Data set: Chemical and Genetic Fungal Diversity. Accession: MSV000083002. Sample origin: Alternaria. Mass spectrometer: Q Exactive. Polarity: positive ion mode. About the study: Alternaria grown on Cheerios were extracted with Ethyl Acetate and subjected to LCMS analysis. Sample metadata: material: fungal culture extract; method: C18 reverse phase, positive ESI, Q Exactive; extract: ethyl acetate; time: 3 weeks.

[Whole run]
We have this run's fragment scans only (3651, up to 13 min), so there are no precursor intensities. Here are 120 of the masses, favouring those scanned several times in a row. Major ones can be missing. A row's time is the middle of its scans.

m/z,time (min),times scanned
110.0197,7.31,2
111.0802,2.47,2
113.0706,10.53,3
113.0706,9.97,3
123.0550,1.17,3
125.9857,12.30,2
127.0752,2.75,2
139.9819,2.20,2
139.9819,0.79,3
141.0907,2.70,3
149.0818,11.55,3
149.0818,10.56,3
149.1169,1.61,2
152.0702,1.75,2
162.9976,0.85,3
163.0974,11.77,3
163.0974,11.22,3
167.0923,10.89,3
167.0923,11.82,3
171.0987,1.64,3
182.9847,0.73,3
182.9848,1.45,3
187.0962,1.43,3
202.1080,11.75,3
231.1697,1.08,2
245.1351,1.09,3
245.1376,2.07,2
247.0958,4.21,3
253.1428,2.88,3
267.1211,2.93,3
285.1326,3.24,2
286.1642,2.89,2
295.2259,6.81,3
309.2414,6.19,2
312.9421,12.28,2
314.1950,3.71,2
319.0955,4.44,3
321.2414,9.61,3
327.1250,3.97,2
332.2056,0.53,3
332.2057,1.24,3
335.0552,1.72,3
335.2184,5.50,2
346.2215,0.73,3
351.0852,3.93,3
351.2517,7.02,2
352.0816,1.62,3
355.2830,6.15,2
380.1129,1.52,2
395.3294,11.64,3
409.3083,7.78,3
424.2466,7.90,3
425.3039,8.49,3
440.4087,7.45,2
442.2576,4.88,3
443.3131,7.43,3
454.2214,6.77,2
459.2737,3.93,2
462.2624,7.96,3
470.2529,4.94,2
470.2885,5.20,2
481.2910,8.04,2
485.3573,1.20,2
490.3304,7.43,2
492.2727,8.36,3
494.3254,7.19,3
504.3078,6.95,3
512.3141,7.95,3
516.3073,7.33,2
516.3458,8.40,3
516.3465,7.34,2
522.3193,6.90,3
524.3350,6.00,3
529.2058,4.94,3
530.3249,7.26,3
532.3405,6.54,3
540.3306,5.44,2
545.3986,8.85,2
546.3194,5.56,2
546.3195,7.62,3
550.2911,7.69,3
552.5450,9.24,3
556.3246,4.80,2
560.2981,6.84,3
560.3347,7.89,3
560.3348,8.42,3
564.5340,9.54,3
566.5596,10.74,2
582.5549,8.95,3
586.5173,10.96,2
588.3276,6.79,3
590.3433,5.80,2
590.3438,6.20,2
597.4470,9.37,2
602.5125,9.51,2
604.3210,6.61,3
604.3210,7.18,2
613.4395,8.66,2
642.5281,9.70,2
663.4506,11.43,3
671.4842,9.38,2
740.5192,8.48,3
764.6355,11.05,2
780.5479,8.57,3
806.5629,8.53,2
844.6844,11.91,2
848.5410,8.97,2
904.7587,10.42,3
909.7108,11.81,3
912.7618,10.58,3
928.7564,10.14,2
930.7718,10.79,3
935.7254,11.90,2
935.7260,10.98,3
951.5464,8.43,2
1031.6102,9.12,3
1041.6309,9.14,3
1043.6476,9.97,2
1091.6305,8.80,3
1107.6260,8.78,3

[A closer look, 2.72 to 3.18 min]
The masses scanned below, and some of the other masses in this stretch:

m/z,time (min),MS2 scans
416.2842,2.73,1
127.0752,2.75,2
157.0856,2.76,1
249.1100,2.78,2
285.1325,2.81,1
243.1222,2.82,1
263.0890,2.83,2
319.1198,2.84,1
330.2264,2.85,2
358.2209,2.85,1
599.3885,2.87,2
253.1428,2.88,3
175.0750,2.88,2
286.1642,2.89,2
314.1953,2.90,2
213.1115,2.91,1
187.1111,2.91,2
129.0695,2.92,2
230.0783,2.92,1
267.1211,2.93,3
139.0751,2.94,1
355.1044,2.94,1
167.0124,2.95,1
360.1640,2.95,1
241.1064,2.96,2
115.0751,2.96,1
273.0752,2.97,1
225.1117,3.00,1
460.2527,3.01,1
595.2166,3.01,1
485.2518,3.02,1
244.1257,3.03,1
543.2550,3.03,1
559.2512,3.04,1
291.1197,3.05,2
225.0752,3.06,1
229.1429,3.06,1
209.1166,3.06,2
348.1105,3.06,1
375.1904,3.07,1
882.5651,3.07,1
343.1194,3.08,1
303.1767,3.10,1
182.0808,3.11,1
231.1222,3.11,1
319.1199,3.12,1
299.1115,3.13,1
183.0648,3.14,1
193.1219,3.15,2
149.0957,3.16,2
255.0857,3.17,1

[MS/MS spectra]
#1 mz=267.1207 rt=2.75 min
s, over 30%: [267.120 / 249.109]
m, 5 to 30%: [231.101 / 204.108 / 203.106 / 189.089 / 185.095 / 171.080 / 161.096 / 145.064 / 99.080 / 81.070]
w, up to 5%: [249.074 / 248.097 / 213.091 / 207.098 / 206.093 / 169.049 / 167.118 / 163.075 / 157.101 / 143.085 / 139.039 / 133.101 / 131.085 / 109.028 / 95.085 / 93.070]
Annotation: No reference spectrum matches. No confident formula. Neutral losses: H2O to 249.109, 2 H2O to 231.101, CH2O2 + H2O to 203.106. Small ions: 169.049 C8H9O4+, 157.101 C12H13+, 143.085 C11H11+, 139.039 C7H7O3+, 131.085 C10H11+, 109.028 C6H5O2+, 99.080 C6H11O+, 95.085 C7H11+, 93.070 C7H9+, 81.070 C6H9+.

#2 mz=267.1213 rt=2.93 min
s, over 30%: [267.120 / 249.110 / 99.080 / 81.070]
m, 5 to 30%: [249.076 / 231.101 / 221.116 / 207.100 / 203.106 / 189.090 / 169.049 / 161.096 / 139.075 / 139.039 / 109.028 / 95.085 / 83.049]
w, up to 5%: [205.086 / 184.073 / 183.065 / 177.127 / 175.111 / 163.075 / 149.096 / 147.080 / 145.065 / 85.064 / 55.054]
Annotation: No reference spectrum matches. No confident formula. Neutral losses: H2O to 249.110, CH2O2 to 221.116, C2H4O2 to 207.100, CH2O2 + H2O to 203.106. Small ions: 169.049 C8H9O4+, 149.096 C10H13O+, 139.039 C7H7O3+, 109.028 C6H5O2+, 99.080 C6H11O+, 95.085 C7H11+, 85.064 C5H9O+, 83.049 C5H7O+, 81.070 C6H9+, 55.054 C4H7+.

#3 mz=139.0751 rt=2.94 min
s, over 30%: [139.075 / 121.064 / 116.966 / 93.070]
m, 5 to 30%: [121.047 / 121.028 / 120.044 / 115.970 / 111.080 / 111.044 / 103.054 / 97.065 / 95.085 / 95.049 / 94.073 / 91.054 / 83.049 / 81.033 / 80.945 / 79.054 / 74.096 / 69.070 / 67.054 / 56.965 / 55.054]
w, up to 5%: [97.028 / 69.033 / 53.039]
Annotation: Likely formula C8H10O2 ([M+H]+, ion C8H11O2+).
Assigned peaks: m/z 53.039 C4H5+ (loss of C4H6O2) | m/z 55.054 C4H7+ (loss of C4H4O2) | m/z 67.054 C5H7+ (loss of C3H4O2) | m/z 69.033 C4H5O+ (loss of C4H6O) | m/z 69.070 C5H9+ (loss of C3H2O2) | m/z 79.054 C6H7+ (loss of C2H4O2) | m/z 81.033 C5H5O+ (loss of C3H6O) | m/z 83.049 C5H7O+ (loss of C3H4O) | m/z 91.054 C7H7+ (loss of CH4O2) | m/z 93.070 C7H9+ (loss of CH2O2) | m/z 95.049 C6H7O+ (loss of C2H4O) | m/z 95.085 C7H11+ (loss of CO2) | m/z 97.028 C5H5O2+ (loss of C3H6) | m/z 97.065 C6H9O+ (loss of C2H2O) | m/z 103.054 C8H7+ (loss of 2 H2O) | m/z 111.044 C6H7O2+ (loss of C2H4) | m/z 111.080 C7H11O+ (loss of CO) | m/z 121.064 C8H9O+ (loss of H2O) | m/z 139.075 C8H11O2+ (precursor)

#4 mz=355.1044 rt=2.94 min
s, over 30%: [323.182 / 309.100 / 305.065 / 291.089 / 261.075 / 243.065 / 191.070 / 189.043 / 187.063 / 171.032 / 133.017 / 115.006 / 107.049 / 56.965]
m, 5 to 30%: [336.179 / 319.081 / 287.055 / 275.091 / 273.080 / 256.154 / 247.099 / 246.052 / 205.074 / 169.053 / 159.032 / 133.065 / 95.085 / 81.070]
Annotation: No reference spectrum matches. No confident formula. Neutral losses: CH2O2 to 309.100, CH2O2 + H2O to 291.089. Small ions: 107.049 C7H7O+, 95.085 C7H11+, 81.070 C6H9+.

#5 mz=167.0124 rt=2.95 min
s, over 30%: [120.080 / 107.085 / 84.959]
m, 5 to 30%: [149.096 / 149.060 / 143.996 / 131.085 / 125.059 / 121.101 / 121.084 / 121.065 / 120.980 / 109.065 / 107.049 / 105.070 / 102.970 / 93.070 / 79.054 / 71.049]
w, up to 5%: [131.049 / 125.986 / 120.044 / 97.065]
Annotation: Reads as calcium adduct ion (CaC5H7N2O2+). This scan alone may not settle the call.

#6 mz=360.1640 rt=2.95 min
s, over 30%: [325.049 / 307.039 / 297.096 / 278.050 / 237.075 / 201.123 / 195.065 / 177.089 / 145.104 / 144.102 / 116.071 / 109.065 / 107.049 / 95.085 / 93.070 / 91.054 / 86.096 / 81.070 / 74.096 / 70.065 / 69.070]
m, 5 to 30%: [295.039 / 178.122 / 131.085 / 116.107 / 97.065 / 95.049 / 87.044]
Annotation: Best ion formula, uncertain: C16H26NO8+. Another ion of the same compound would help confirm this.
Assigned peaks: m/z 69.070 C5H9+ | m/z 70.065 C4H8N+ | m/z 74.096 C4H12N+ | m/z 81.070 C6H9+ | m/z 86.096 C5H12N+ | m/z 87.044 C4H7O2+ | m/z 91.054 C7H7+ | m/z 93.070 C7H9+ | m/z 95.049 C6H7O+ | m/z 95.085 C7H11+ | m/z 97.065 C6H9O+ | m/z 107.049 C7H7O+ | m/z 109.065 C7H9O+ | m/z 116.071 C5H10NO2+ | m/z 116.107 C6H14NO+ | m/z 131.085 C10H11+ | m/z 144.102 C7H14NO2+ | m/z 178.122 C11H16NO+ (loss of C5H10O7) | m/z 195.065 C10H11O4+ (loss of C6H15NO4) | m/z 297.096 C14H17O7+

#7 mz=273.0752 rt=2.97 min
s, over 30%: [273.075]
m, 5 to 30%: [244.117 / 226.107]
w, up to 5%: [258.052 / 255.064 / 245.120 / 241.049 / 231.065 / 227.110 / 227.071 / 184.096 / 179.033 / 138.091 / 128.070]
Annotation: Best ion formula, uncertain: C15H13O5+. This scan alone may not settle the call.

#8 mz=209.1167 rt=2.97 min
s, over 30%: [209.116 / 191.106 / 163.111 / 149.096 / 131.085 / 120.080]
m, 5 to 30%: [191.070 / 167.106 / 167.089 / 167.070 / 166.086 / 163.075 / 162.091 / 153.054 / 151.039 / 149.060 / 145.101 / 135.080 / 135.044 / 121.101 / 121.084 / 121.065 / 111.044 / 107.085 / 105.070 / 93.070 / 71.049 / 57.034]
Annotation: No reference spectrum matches. No confident formula. Neutral losses: H2O to 191.106, CH2O2 to 163.111, C2H4O2 to 149.096, CH2O2 + H2O to 145.101. Small ions: 163.111 C11H15O+, 153.054 C8H9O3+, 149.096 C10H13O+, 145.101 C11H13+, 135.080 C9H11O+, 131.085 C10H11+, 121.065 C8H9O+, 111.044 C6H7O2+, 107.085 C8H11+, 105.070 C8H9+, 93.070 C7H9+, 71.049 C4H7O+, 57.034 C3H5O+.

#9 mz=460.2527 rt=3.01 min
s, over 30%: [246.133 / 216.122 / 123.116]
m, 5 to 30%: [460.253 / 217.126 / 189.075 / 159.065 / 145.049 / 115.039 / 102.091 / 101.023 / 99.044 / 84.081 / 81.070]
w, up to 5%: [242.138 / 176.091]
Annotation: Best ion formula, uncertain: C22H38NO9+.
Assigned peaks: m/z 81.070 C6H9+ | m/z 84.081 C5H10N+ | m/z 99.044 C5H7O2+ | m/z 101.023 C4H5O3+ | m/z 102.091 C5H12NO+ | m/z 115.039 C5H7O3+ | m/z 123.116 C9H15+ | m/z 145.049 C6H9O4+ | m/z 159.065 C7H11O4+ | m/z 176.091 C7H14NO4+ | m/z 189.075 C8H13O5+ | m/z 216.122 C10H18NO4+ | m/z 242.138 C12H20NO4+ | m/z 246.133 C11H20NO5+ | m/z 460.253 C22H38NO9+ (precursor)

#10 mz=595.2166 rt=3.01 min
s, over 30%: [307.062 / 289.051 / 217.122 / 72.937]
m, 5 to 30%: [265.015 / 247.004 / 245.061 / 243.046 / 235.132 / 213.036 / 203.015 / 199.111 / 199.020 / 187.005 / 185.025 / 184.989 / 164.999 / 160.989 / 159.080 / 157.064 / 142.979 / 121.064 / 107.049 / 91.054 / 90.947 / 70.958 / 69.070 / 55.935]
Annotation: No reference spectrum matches. No confident formula. Small ions: 121.064 C8H9O+, 107.049 C7H7O+, 91.054 C7H7+, 69.070 C5H9+. Possible markers: 91.054 (benzyl or tropylium).

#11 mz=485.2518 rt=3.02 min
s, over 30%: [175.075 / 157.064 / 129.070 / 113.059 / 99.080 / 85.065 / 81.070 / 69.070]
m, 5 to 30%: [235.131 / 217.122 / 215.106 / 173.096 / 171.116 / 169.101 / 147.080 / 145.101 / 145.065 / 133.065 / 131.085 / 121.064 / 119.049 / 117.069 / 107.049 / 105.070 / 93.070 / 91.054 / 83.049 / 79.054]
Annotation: Best ion formula, uncertain: C28H37O7+.
Assigned peaks: m/z 69.070 C5H9+ | m/z 79.054 C6H7+ | m/z 81.070 C6H9+ | m/z 83.049 C5H7O+ | m/z 85.065 C5H9O+ | m/z 91.054 C7H7+ | m/z 93.070 C7H9+ | m/z 99.080 C6H11O+ | m/z 105.070 C8H9+ | m/z 107.049 C7H7O+ | m/z 113.059 C6H9O2+ | m/z 117.069 C9H9+ | m/z 119.049 C8H7O+ | m/z 121.064 C8H9O+ | m/z 129.070 C10H9+ | m/z 131.085 C10H11+ | m/z 133.065 C9H9O+ | m/z 145.065 C10H9O+ | m/z 145.101 C11H13+ | m/z 147.080 C10H11O+ | m/z 157.064 C11H9O+ | m/z 169.101 C13H13+ | m/z 171.116 C13H15+ | m/z 173.096 C12H13O+ | m/z 175.075 C11H11O2+ | m/z 215.106 C14H15O2+ | m/z 217.122 C14H17O2+ | m/z 235.131 C14H19O3+

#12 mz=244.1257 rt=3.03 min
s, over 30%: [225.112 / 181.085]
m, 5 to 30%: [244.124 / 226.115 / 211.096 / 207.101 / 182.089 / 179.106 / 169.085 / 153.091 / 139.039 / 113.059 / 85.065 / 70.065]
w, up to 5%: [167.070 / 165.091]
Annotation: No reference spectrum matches. No confident formula. Small ions: 85.065 C5H9O+, 70.065 C4H8N+.

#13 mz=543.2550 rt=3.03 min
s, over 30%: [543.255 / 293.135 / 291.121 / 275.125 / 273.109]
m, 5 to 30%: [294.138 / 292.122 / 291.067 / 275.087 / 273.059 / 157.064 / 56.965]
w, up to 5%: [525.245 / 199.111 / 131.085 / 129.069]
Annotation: Likely formula C28H40O9 ([M+Na]+, ion C28H40NaO9+).
Assigned peaks: m/z 129.069 C10H9+ | m/z 131.085 C10H11+ | m/z 157.064 C11H9O+ | m/z 199.111 C14H15O+ | m/z 273.059 C11H13O8+ | m/z 273.109 C14H18NaO4+ | m/z 275.087 C13H16NaO5+ | m/z 275.125 C14H20NaO4+ | m/z 291.067 C9H16NaO9+ | m/z 291.121 C16H19O5+ | m/z 293.135 C14H22NaO5+ | m/z 525.245 C28H38NaO8+ (loss of H2O) | m/z 543.255 C28H40NaO9+ (precursor)

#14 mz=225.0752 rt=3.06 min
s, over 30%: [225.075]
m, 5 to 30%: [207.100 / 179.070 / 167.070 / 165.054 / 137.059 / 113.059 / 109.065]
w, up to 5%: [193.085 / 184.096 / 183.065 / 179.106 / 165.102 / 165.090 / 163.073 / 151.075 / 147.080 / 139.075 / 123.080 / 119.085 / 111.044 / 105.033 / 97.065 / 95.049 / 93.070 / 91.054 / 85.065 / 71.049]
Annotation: Likely formula C11H12O5 ([M+H]+, ion C11H13O5+).
Assigned peaks: m/z 71.049 C4H7O+ (loss of C7H6O4) | m/z 85.065 C5H9O+ (loss of C6H4O4) | m/z 91.054 C7H7+ (loss of C4H6O5) | m/z 93.070 C7H9+ (loss of C4H4O5) | m/z 95.049 C6H7O+ (loss of C5H6O4) | m/z 97.065 C6H9O+ (loss of C5H4O4) | m/z 105.033 C7H5O+ (loss of C4H8O4) | m/z 109.065 C7H9O+ (loss of C4H4O4) | m/z 111.044 C6H7O2+ (loss of C5H6O3) | m/z 113.059 C6H9O2+ (loss of C5H4O3) | m/z 119.085 C9H11+ (loss of C2H2O5) | m/z 123.080 C8H11O+ (loss of C3H2O4) | m/z 137.059 C8H9O2+ (loss of C3H4O3) | m/z 139.075 C8H11O2+ (loss of C3H2O3) | m/z 147.080 C10H11O+ (loss of CH2O4) | m/z 151.075 C9H11O2+ (loss of C2H2O3) | m/z 165.054 C9H9O3+ (loss of C2H4O2) | m/z 167.070 C9H11O3+ (loss of C2H2O2) | m/z 179.070 C10H11O3+ (loss of CH2O2) | m/z 183.065 C9H11O4+ (loss of C2H2O) | m/z 225.075 C11H13O5+ (precursor)

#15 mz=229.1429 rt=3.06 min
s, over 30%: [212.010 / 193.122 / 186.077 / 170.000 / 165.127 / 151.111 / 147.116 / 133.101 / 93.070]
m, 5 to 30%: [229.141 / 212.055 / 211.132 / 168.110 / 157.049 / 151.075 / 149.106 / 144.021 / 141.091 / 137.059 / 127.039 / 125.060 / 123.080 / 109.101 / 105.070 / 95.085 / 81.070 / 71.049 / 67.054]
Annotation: Best ion formula, uncertain: C12H21O4+.
Assigned peaks: m/z 67.054 C5H7+ (loss of C7H14O4) | m/z 71.049 C4H7O+ (loss of C8H14O3) | m/z 81.070 C6H9+ (loss of C6H12O4) | m/z 93.070 C7H9+ (loss of C5H12O4) | m/z 95.085 C7H11+ (loss of C5H10O4) | m/z 105.070 C8H9+ | m/z 109.101 C8H13+ (loss of C4H8O4) | m/z 123.080 C8H11O+ (loss of C4H10O3) | m/z 125.060 C7H9O2+ (loss of C5H12O2) | m/z 127.039 C6H7O3+ (loss of C6H14O) | m/z 141.091 C8H13O2+ (loss of C4H8O2) | m/z 151.075 C9H11O2+ | m/z 151.111 C10H15O+ (loss of C2H6O3) | m/z 157.049 C7H9O4+ (loss of C5H12) | m/z 165.127 C11H17O+ (loss of CH2O2 + H2O) | m/z 193.122 C12H17O2+ (loss of 2 H2O) | m/z 211.132 C12H19O3+ (loss of H2O) | m/z 229.141 C12H21O4+ (precursor)

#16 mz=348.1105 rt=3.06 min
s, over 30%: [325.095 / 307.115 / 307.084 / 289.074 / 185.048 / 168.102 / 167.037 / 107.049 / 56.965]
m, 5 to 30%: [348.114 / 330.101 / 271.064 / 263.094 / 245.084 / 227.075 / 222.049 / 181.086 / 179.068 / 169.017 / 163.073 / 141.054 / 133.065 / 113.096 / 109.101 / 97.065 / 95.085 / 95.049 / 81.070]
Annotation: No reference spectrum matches. No confident formula. Small ions: 168.102 C9H14NO2+, 141.054 C7H9O3+, 113.096 C7H13O+, 109.101 C8H13+, 107.049 C7H7O+, 97.065 C6H9O+, 95.085 C7H11+, 95.049 C6H7O+, 81.070 C6H9+.

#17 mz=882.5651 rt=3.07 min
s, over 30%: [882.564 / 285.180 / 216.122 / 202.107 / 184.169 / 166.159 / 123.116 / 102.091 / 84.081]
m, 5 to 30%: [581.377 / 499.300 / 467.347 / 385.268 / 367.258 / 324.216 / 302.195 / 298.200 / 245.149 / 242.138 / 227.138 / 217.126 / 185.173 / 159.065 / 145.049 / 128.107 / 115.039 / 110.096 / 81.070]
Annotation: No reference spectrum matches. No confident formula. Small ions: 166.159 C11H20N+, 159.065 C7H11O4+, 145.049 C6H9O4+, 128.107 C7H14NO+, 123.116 C9H15+, 115.039 C5H7O3+, 110.096 C7H12N+, 102.091 C5H12NO+, 84.081 C5H10N+, 81.070 C6H9+. Possible markers: 84.081 (lysine or pipecolate immonium).

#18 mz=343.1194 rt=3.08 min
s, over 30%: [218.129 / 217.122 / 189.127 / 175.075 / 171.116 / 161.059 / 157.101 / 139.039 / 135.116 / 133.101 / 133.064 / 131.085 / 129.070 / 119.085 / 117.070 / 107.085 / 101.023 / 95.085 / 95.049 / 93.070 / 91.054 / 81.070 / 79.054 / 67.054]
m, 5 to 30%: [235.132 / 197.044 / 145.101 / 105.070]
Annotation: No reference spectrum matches. No confident formula. Small ions: 171.116 C13H15+, 157.101 C12H13+, 145.101 C11H13+, 139.039 C7H7O3+, 135.116 C10H15+, 131.085 C10H11+, 129.070 C10H9+, 119.085 C9H11+, 117.070 C9H9+, 107.085 C8H11+, 105.070 C8H9+, 101.023 C4H5O3+, 95.085 C7H11+, 95.049 C6H7O+, 93.070 C7H9+, 91.054 C7H7+, 81.070 C6H9+, 79.054 C6H7+, 67.054 C5H7+. Possible markers: 91.054 (benzyl or tropylium).

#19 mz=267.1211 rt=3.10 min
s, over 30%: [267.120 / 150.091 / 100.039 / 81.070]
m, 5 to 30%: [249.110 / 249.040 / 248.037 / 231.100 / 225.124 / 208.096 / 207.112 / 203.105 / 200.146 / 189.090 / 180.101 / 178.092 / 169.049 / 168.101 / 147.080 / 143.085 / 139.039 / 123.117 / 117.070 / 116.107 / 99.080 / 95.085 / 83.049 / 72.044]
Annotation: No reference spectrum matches. No confident formula. Neutral losses: H2O to 249.110, 2 H2O to 231.100, CH2O2 + H2O to 203.105. Small ions: 169.049 C8H9O4+, 150.091 C9H12NO+, 143.085 C11H11+, 139.039 C7H7O3+, 123.117 C9H15+, 117.070 C9H9+, 116.107 C6H14NO+, 100.039 C4H6NO2+, 99.080 C6H11O+, 95.085 C7H11+, 83.049 C5H7O+, 81.070 C6H9+, 72.044 C3H6NO+.

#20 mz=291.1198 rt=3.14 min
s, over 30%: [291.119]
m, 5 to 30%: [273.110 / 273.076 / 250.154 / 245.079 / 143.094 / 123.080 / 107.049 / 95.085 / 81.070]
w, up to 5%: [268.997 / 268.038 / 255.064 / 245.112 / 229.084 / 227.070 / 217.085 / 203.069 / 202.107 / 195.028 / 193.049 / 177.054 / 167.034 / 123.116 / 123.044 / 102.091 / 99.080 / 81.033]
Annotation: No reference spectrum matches. No confident formula. Neutral losses: H2O to 273.110, C2H6O to 245.079. Small ions: 123.116 C9H15+, 123.080 C8H11O+, 123.044 C7H7O2+, 107.049 C7H7O+, 102.091 C5H12NO+, 99.080 C6H11O+, 95.085 C7H11+, 81.070 C6H9+, 81.033 C5H5O+.

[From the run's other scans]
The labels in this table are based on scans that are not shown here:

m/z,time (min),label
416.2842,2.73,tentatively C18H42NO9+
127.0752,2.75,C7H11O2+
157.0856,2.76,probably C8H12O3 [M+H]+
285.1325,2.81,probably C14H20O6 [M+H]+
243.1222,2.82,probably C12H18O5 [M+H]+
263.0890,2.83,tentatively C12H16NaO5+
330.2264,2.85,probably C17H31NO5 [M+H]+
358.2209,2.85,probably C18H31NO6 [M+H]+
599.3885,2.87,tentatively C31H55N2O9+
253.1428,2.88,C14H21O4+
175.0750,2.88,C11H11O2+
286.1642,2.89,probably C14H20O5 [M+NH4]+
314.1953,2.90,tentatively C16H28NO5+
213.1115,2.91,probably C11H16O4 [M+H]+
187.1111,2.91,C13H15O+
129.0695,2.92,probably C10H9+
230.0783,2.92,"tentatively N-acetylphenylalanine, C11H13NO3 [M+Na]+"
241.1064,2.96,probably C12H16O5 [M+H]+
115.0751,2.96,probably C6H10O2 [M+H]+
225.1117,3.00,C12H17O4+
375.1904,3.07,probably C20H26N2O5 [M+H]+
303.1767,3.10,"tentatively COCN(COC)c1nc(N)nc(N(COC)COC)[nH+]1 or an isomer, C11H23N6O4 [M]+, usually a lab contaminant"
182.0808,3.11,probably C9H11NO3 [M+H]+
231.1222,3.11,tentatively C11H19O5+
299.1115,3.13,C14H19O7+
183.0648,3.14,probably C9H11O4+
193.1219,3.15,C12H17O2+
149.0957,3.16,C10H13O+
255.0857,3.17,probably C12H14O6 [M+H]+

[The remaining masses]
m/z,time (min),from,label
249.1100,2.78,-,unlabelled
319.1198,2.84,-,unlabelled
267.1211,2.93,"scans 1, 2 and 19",unlabelled
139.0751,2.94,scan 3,probably C8H10O2 [M+H]+
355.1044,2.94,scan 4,unlabelled
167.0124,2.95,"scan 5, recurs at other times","probably a calcium adduct ion (perhaps background, or a peak's tail)"
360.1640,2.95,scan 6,tentatively C16H26NO8+
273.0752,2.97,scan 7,tentatively C15H13O5+
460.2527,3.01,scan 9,tentatively C22H38NO9+
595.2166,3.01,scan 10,unlabelled
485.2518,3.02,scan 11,tentatively C28H37O7+
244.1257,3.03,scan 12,unlabelled
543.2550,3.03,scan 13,probably C28H40O9 [M+Na]+
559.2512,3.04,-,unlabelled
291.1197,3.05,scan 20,unlabelled
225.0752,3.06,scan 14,probably C11H12O5 [M+H]+
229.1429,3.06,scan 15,tentatively C12H21O4+
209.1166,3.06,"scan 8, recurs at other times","unlabelled (perhaps background, or a peak's tail)"
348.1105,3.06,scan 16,unlabelled
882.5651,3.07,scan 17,unlabelled
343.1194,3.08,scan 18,unlabelled
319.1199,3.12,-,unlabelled